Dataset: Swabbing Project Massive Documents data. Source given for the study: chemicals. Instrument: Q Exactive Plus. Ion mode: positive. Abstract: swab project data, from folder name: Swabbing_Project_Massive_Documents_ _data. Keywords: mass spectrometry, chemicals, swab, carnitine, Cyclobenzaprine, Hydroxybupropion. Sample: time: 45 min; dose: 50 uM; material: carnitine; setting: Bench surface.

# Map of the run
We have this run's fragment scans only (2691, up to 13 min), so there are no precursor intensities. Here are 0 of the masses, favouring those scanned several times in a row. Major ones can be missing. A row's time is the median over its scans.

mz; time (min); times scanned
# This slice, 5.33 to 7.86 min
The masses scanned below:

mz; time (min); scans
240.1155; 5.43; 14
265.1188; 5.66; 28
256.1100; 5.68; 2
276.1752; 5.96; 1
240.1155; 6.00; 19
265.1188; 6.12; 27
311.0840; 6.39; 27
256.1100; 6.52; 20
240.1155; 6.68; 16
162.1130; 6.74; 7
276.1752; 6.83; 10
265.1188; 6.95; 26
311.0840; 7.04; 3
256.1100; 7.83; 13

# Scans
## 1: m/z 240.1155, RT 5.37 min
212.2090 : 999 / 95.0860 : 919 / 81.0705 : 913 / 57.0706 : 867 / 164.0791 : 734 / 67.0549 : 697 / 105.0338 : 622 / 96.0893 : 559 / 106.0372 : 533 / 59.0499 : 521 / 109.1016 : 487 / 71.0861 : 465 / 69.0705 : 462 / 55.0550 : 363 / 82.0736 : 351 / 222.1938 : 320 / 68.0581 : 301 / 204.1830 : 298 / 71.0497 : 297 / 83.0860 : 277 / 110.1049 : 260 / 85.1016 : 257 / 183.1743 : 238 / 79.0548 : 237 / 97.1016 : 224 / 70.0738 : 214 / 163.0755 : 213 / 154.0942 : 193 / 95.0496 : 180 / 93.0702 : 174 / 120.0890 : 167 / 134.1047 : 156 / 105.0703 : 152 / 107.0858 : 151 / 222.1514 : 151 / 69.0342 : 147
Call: Best ion formula, uncertain: C13H19ClNO+. Confidence 0.68. Likely class: Benzene and substituted derivatives. A better scan would help confirm this.
Assigned peaks: 55.0550 C4H7+; 57.0706 C4H9+; 59.0499 C3H7O+; 67.0549 C5H7+; 69.0342 C4H5O+; 69.0705 C5H9+; 71.0497 C4H7O+; 71.0861 C5H11+; 79.0548 C6H7+; 81.0705 C6H9+; 83.0860 C6H11+; 85.1016 C6H13+; 93.0702 C7H9+; 95.0496 C6H7O+; 95.0860 C7H11+; 97.1016 C7H13+; 105.0338 C7H5O+; 105.0703 C8H9+; 107.0858 C8H11+; 109.1016 C8H13+

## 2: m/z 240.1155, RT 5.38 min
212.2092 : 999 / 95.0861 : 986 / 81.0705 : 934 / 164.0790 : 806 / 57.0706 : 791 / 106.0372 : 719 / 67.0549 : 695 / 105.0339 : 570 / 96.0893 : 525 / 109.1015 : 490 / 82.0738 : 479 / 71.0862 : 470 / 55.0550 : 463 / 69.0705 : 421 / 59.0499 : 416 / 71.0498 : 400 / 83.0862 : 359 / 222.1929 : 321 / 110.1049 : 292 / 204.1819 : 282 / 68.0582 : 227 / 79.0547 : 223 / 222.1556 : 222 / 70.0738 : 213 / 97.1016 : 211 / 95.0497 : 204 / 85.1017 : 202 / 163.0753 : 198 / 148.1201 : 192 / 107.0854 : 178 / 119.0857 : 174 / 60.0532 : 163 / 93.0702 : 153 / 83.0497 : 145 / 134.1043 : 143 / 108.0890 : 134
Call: Best ion formula, uncertain: C13H19ClNO+. Confidence 0.68. Likely class: Benzene and substituted derivatives. A better scan would help confirm this.
Assigned peaks: 55.0550 C4H7+; 57.0706 C4H9+; 59.0499 C3H7O+; 67.0549 C5H7+; 69.0705 C5H9+; 71.0498 C4H7O+; 71.0862 C5H11+; 79.0547 C6H7+; 81.0705 C6H9+; 83.0497 C5H7O+; 83.0862 C6H11+; 85.1017 C6H13+; 93.0702 C7H9+; 95.0497 C6H7O+; 95.0861 C7H11+; 97.1016 C7H13+; 105.0339 C7H5O+; 107.0854 C8H11+; 109.1015 C8H13+; 119.0857 C9H11+

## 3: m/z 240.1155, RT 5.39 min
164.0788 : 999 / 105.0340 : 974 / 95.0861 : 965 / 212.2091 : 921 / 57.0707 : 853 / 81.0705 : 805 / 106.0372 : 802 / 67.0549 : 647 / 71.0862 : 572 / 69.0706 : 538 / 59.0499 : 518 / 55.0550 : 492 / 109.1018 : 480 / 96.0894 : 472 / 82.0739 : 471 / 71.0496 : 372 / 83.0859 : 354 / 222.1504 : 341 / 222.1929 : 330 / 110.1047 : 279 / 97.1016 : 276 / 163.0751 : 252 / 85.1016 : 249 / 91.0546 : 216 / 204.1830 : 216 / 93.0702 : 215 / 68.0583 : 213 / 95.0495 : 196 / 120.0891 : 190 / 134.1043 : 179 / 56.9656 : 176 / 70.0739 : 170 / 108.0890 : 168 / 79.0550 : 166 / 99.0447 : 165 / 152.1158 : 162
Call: Best ion formula, uncertain: C13H19ClNO+. Confidence 0.68. Likely class: Benzene and substituted derivatives. A better scan would help confirm this.
Assigned peaks: 55.0550 C4H7+; 57.0707 C4H9+; 59.0499 C3H7O+; 67.0549 C5H7+; 69.0706 C5H9+; 71.0496 C4H7O+; 71.0862 C5H11+; 79.0550 C6H7+; 81.0705 C6H9+; 83.0859 C6H11+; 85.1016 C6H13+; 91.0546 C7H7+; 93.0702 C7H9+; 95.0495 C6H7O+; 95.0861 C7H11+; 97.1016 C7H13+; 105.0340 C7H5O+; 109.1018 C8H13+

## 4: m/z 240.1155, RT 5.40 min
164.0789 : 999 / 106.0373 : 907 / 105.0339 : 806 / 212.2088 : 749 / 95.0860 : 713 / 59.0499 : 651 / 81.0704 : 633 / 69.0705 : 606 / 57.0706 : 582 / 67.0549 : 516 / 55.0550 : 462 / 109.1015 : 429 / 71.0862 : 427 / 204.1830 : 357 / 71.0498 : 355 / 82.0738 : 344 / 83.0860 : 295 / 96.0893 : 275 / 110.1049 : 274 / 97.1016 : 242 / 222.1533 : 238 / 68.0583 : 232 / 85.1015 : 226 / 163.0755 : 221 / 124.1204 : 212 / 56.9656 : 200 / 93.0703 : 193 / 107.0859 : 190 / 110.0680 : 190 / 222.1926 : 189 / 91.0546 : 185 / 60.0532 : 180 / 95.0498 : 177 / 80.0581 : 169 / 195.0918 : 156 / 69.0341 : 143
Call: Best ion formula, uncertain: C13H19ClNO+. Confidence 0.68. Likely class: Benzene and substituted derivatives. A better scan would help confirm this.
Assigned peaks: 55.0550 C4H7+; 57.0706 C4H9+; 59.0499 C3H7O+; 67.0549 C5H7+; 69.0341 C4H5O+; 69.0705 C5H9+; 71.0498 C4H7O+; 71.0862 C5H11+; 81.0704 C6H9+; 83.0860 C6H11+; 85.1015 C6H13+; 91.0546 C7H7+; 93.0703 C7H9+; 95.0498 C6H7O+; 95.0860 C7H11+; 97.1016 C7H13+; 105.0339 C7H5O+; 107.0859 C8H11+; 109.1015 C8H13+

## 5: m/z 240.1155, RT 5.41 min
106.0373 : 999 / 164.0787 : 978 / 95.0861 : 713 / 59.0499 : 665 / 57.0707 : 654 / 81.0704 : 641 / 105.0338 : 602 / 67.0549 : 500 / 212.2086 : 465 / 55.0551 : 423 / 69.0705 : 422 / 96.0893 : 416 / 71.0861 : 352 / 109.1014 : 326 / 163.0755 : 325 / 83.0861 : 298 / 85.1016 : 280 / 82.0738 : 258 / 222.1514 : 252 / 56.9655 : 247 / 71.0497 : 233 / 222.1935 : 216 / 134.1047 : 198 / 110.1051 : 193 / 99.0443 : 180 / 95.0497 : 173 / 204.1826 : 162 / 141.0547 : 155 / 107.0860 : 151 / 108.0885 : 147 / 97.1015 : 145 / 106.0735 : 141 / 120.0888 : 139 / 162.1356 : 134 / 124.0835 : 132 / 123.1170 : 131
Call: Best ion formula, uncertain: C13H19ClNO+. Confidence 0.68. Likely class: Benzene and substituted derivatives. A better scan would help confirm this.
Assigned peaks: 55.0551 C4H7+; 57.0707 C4H9+; 59.0499 C3H7O+; 67.0549 C5H7+; 69.0705 C5H9+; 71.0497 C4H7O+; 71.0861 C5H11+; 81.0704 C6H9+; 83.0861 C6H11+; 85.1016 C6H13+; 95.0497 C6H7O+; 95.0861 C7H11+; 97.1015 C7H13+; 105.0338 C7H5O+; 107.0860 C8H11+; 109.1014 C8H13+; 123.1170 C9H15+

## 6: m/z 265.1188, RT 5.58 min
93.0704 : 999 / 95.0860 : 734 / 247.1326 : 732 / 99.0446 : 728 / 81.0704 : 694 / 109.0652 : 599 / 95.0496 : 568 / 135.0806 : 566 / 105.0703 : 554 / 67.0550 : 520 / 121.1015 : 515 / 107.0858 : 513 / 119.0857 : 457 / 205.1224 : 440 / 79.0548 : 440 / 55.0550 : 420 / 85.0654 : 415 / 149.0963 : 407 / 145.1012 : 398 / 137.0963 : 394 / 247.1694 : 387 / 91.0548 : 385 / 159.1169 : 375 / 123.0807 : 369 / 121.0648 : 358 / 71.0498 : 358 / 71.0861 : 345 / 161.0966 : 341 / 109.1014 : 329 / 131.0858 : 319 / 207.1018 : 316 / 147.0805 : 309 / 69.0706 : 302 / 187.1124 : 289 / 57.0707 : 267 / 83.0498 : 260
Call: Best ion formula, uncertain: C13H17N2O4+. A better scan would help confirm this. Confidence 0.81.
Structure candidates for C13H16N2O4 [M+H]+, most likely first: Phenylacetylglutamine, NC(=O)CCC(NC(=O)Cc1ccccc1)C(=O)O: 0.17; something else: 0.83
Assigned peaks: 55.0550 C4H7+; 57.0707 C4H9+; 67.0550 C5H7+; 69.0706 C5H9+; 71.0498 C4H7O+; 71.0861 C5H11+; 79.0548 C6H7+; 81.0704 C6H9+; 83.0498 C5H7O+; 85.0654 C5H9O+; 91.0548 C7H7+; 93.0704 C7H9+; 95.0496 C6H7O+; 95.0860 C7H11+; 99.0446 C5H7O2+; 105.0703 C8H9+; 107.0858 C8H11+; 109.0652 C7H9O+; 109.1014 C8H13+; 119.0857 C9H11+; 121.0648 C8H9O+; 121.1015 C9H13+; 123.0807 C8H11O+; 131.0858 C10H11+; 135.0806 C9H11O+; 137.0963 C9H13O+; 145.1012 C11H13+; 147.0805 C10H11O+; 149.0963 C10H13O+; 159.1169 C12H15+; 161.0966 C11H13O+; 207.1018 C12H15O3+ (CH2N2O lost)

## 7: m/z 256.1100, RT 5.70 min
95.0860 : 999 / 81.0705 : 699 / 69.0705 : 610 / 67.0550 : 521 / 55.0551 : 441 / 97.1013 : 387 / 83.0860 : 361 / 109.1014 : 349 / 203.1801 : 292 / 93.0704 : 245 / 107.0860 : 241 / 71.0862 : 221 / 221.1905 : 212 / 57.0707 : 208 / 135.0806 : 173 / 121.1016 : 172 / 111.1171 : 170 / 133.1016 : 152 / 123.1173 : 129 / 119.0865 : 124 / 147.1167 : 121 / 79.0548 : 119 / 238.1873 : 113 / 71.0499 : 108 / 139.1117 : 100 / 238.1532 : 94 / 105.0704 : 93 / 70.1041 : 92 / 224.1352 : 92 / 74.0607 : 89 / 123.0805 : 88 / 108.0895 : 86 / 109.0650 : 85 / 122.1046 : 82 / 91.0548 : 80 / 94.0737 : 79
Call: Best ion formula, uncertain: C13H19ClNO2+. The call may need more than this one scan. Confidence 0.51.
Assigned peaks: 55.0551 C4H7+; 57.0707 C4H9+; 67.0550 C5H7+; 69.0705 C5H9+; 71.0499 C4H7O+; 71.0862 C5H11+; 74.0607 C3H8NO+; 79.0548 C6H7+; 81.0705 C6H9+; 83.0860 C6H11+; 91.0548 C7H7+; 93.0704 C7H9+; 95.0860 C7H11+; 97.1013 C7H13+; 105.0704 C8H9+; 107.0860 C8H11+; 109.0650 C7H9O+; 109.1014 C8H13+; 111.1171 C8H15+; 119.0865 C9H11+; 121.1016 C9H13+; 123.0805 C8H11O+; 123.1173 C9H15+; 133.1016 C10H13+; 135.0806 C9H11O+; 139.1117 C9H15O+; 147.1167 C11H15+

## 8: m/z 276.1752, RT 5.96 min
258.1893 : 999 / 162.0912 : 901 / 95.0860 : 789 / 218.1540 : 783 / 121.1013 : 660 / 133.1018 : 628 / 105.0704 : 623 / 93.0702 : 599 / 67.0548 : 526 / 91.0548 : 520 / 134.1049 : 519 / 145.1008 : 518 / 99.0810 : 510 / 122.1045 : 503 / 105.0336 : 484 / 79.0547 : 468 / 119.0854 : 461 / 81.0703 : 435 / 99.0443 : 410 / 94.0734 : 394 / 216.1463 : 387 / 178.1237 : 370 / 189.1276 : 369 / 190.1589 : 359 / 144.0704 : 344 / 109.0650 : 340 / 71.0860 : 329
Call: Best ion formula, uncertain: C20H22N+. A better scan would help confirm this.

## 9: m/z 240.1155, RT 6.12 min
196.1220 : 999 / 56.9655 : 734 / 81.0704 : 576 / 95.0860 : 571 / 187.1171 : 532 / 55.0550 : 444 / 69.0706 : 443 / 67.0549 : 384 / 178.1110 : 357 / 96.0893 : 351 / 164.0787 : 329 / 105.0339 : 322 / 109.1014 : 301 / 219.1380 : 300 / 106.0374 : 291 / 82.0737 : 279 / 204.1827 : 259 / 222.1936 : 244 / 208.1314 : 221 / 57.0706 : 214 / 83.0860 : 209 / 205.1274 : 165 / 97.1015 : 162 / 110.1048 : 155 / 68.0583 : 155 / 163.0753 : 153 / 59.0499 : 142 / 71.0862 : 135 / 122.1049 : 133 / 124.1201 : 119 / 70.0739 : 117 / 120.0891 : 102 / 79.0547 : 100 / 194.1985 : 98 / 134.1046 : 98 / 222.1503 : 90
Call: Best ion formula, uncertain: C13H19ClNO+.

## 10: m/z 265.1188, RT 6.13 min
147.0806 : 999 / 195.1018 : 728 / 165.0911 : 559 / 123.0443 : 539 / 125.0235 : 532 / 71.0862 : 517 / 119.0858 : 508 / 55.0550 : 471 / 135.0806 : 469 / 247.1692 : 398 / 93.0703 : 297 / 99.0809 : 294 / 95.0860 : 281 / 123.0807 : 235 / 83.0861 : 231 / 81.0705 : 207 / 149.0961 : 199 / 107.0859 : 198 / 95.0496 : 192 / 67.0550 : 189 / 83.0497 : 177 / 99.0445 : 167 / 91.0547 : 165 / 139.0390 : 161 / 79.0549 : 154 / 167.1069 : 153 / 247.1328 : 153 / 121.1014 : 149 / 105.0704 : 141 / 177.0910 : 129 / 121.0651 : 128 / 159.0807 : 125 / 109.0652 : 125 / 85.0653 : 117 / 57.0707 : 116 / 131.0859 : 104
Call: Best ion formula, uncertain: C13H17N2O4+. Confidence 0.60.
Assigned peaks: 55.0550 C4H7+; 57.0707 C4H9+; 67.0550 C5H7+; 71.0862 C5H11+; 79.0549 C6H7+; 81.0705 C6H9+; 83.0497 C5H7O+; 83.0861 C6H11+; 85.0653 C5H9O+; 91.0547 C7H7+; 93.0703 C7H9+; 95.0496 C6H7O+; 95.0860 C7H11+; 99.0445 C5H7O2+; 99.0809 C6H11O+; 105.0704 C8H9+; 107.0859 C8H11+; 109.0652 C7H9O+; 119.0858 C9H11+; 121.0651 C8H9O+; 121.1014 C9H13+; 123.0443 C7H7O2+; 123.0807 C8H11O+; 125.0235 C6H5O3+; 131.0859 C10H11+; 135.0806 C9H11O+; 139.0390 C7H7O3+; 147.0806 C10H11O+; 149.0961 C10H13O+; 159.0807 C11H11O+; 165.0911 C10H13O2+; 167.1069 C10H15O2+ (C3H2N2O2 lost); 177.0910 C11H13O2+ (C2H4N2O2 lost); 195.1018 C11H15O3+ (C2H2N2O lost)

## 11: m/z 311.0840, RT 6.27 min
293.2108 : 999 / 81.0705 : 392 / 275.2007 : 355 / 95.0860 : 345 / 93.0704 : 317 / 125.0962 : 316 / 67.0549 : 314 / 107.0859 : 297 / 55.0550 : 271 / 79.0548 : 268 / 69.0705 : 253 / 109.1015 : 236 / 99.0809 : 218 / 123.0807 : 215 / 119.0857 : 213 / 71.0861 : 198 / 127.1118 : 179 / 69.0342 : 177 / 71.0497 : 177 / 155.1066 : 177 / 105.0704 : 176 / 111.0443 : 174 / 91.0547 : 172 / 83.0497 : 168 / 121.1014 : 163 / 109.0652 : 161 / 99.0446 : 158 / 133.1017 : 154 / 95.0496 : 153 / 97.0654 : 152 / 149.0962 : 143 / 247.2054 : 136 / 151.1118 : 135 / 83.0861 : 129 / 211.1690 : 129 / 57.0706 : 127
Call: Fragments with one fitting formula: 119.0857 C9H11+, 109.1015 C8H13+, 107.0859 C8H11+, 105.0704 C8H9+, 99.0446 C5H7O2+, 97.0654 C6H9O+, 95.0860 C7H11+, 93.0704 C7H9+, 91.0547 C7H7+, 83.0861 C6H11+, 83.0497 C5H7O+, 81.0705 C6H9+, 79.0548 C6H7+, 71.0861 C5H11+, 71.0497 C4H7O+, 69.0705 C5H9+, 69.0342 C4H5O+, 67.0549 C5H7+, 57.0706 C4H9+, 55.0550 C4H7+. Possible markers: 91.0547 (benzyl or tropylium).

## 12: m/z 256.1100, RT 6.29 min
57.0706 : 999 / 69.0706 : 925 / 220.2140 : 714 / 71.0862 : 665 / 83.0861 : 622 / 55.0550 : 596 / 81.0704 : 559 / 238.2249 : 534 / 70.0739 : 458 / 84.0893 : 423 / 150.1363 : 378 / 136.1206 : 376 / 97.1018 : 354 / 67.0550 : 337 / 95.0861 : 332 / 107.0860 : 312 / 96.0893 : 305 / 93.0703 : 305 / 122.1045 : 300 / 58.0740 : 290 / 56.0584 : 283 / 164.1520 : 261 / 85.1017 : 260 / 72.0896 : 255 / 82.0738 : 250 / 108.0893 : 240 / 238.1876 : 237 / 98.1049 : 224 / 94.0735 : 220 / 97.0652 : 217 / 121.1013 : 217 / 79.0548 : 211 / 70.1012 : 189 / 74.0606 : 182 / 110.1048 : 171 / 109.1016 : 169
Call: Best ion formula, uncertain: C13H19ClNO2+. A better scan would help confirm this. Confidence 0.75.
Assigned peaks: 55.0550 C4H7+; 57.0706 C4H9+; 67.0550 C5H7+; 69.0706 C5H9+; 71.0862 C5H11+; 74.0606 C3H8NO+; 79.0548 C6H7+; 81.0704 C6H9+; 83.0861 C6H11+; 85.1017 C6H13+; 93.0703 C7H9+; 95.0861 C7H11+; 97.0652 C6H9O+; 97.1018 C7H13+; 107.0860 C8H11+; 109.1016 C8H13+; 121.1013 C9H13+

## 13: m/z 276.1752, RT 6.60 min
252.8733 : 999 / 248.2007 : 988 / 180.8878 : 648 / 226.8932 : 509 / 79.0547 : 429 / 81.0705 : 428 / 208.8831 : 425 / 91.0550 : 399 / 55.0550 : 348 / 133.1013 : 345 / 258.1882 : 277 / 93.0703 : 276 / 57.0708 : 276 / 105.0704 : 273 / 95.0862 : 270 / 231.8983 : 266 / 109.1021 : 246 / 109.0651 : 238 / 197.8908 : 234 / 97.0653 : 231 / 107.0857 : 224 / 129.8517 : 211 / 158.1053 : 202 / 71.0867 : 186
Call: Best ion formula, uncertain: C20H22N+. A better scan would help confirm this.

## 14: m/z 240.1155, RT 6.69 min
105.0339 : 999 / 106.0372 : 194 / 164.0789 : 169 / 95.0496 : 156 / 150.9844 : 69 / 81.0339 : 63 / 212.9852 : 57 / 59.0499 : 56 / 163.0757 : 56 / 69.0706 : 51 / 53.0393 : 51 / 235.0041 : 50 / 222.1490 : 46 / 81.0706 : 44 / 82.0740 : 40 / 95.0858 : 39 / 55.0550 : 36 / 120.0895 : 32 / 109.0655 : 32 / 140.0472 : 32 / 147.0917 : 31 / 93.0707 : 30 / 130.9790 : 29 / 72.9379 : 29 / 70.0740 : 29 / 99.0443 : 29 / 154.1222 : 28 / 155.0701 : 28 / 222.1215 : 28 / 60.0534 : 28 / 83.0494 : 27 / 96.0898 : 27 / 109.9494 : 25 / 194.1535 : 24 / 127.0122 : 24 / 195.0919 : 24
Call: Best ion formula, uncertain: C13H19ClNO+. Confidence 0.65.
Assigned peaks: 53.0393 C4H5+; 59.0499 C3H7O+; 69.0706 C5H9+; 81.0339 C5H5O+; 81.0706 C6H9+; 95.0496 C6H7O+; 105.0339 C7H5O+

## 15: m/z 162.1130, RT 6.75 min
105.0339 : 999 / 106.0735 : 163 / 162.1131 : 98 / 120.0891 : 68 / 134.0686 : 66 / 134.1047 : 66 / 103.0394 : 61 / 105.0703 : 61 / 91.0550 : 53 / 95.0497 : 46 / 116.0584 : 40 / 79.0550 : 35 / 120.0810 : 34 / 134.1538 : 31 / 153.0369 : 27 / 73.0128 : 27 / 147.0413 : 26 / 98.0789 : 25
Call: Ion formula C7H16NO3+; adduct and structure open. A better scan would help confirm this. Much of the strong signal is not assigned to this ion.

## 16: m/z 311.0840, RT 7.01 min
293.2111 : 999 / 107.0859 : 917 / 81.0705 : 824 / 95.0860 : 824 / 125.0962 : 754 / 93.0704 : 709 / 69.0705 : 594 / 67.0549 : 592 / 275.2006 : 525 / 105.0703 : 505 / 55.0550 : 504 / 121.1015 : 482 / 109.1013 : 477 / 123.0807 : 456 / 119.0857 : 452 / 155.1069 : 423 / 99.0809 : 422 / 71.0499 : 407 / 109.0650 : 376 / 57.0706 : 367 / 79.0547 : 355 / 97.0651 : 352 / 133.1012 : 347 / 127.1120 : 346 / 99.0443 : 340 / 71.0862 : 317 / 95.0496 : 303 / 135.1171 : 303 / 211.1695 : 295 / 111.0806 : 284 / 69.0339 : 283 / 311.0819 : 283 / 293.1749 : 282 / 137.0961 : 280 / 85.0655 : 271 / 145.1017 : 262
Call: Fragments with one fitting formula: 145.1017 C11H13+, 119.0857 C9H11+, 109.1013 C8H13+, 107.0859 C8H11+, 105.0703 C8H9+, 95.0860 C7H11+, 93.0704 C7H9+, 85.0655 C5H9O+, 81.0705 C6H9+, 79.0547 C6H7+, 71.0862 C5H11+, 71.0499 C4H7O+, 69.0705 C5H9+, 67.0549 C5H7+, 57.0706 C4H9+, 55.0550 C4H7+.

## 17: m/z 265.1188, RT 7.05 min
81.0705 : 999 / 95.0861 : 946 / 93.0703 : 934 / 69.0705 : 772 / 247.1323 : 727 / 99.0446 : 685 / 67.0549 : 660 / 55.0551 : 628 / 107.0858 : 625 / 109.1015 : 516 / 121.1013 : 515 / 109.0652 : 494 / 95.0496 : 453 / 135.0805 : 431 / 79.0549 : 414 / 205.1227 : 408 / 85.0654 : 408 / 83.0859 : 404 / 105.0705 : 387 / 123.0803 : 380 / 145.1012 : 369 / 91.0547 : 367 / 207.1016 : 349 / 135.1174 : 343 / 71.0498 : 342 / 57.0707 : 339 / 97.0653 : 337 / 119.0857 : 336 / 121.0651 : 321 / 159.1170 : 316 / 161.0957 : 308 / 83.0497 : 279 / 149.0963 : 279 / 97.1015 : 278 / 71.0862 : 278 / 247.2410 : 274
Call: Ion formula C13H17N2O4+; adduct and structure open. A better scan would help confirm this. Confidence 0.93.
Assigned peaks: 55.0551 C4H7+; 57.0707 C4H9+; 67.0549 C5H7+; 69.0705 C5H9+; 71.0498 C4H7O+; 71.0862 C5H11+; 79.0549 C6H7+; 81.0705 C6H9+; 83.0497 C5H7O+; 83.0859 C6H11+; 85.0654 C5H9O+; 91.0547 C7H7+; 93.0703 C7H9+; 95.0496 C6H7O+; 95.0861 C7H11+; 97.0653 C6H9O+; 97.1015 C7H13+; 99.0446 C5H7O2+; 105.0705 C8H9+; 107.0858 C8H11+; 109.0652 C7H9O+; 109.1015 C8H13+; 119.0857 C9H11+; 121.0651 C8H9O+; 121.1013 C9H13+; 123.0803 C8H11O+; 135.0805 C9H11O+; 135.1174 C10H15+; 145.1012 C11H13+; 149.0963 C10H13O+; 159.1170 C12H15+; 161.0957 C11H13O+; 207.1016 C12H15O3+ (CH2N2O lost)

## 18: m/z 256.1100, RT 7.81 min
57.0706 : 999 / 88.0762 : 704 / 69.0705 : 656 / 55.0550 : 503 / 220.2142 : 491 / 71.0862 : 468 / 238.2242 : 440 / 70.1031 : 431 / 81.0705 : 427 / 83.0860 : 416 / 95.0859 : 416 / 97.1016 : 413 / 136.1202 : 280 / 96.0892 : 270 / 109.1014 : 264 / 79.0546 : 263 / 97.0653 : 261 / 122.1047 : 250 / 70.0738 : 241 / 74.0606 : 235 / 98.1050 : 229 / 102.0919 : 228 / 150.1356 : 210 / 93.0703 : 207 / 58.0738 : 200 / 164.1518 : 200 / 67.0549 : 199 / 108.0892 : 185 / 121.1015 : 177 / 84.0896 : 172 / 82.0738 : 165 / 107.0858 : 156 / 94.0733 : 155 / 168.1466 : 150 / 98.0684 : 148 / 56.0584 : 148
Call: Best ion formula, uncertain: C13H19ClNO2+. A better scan would help confirm this. Confidence 0.76.
Assigned peaks: 55.0550 C4H7+; 57.0706 C4H9+; 67.0549 C5H7+; 69.0705 C5H9+; 71.0862 C5H11+; 74.0606 C3H8NO+; 79.0546 C6H7+; 81.0705 C6H9+; 83.0860 C6H11+; 88.0762 C4H10NO+; 93.0703 C7H9+; 95.0859 C7H11+; 97.0653 C6H9O+; 97.1016 C7H13+; 102.0919 C5H12NO+; 107.0858 C8H11+; 109.1014 C8H13+; 121.1015 C9H13+

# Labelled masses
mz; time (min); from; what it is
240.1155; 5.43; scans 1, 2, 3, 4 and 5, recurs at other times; tentatively C13H19ClNO+ (perhaps background, or a peak's tail)
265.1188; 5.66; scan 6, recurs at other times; tentatively C13H17N2O4+ (perhaps background, or a peak's tail)
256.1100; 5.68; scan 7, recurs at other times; tentatively C13H19ClNO2+ (perhaps background, or a peak's tail)
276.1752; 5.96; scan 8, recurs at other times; tentatively C20H22N+ (perhaps background, or a peak's tail)
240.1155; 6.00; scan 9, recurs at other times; tentatively C13H19ClNO+ (perhaps background, or a peak's tail)
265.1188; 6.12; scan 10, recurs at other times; tentatively C13H17N2O4+ (perhaps background, or a peak's tail)
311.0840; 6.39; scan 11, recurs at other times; unlabelled (perhaps background, or a peak's tail)
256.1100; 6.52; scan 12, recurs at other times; tentatively C13H19ClNO2+ (perhaps background, or a peak's tail)
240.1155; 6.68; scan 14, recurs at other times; tentatively C13H19ClNO+ (perhaps background, or a peak's tail)
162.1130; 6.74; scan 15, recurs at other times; probably C7H16NO3+ (the spectrum may be mixed) (perhaps background, or a peak's tail)
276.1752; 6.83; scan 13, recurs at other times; tentatively C20H22N+ (perhaps background, or a peak's tail)
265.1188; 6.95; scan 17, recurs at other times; probably C13H17N2O4+ (perhaps background, or a peak's tail)
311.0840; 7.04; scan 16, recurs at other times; unlabelled (perhaps background, or a peak's tail)
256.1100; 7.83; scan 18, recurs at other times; tentatively C13H19ClNO2+ (perhaps background, or a peak's tail)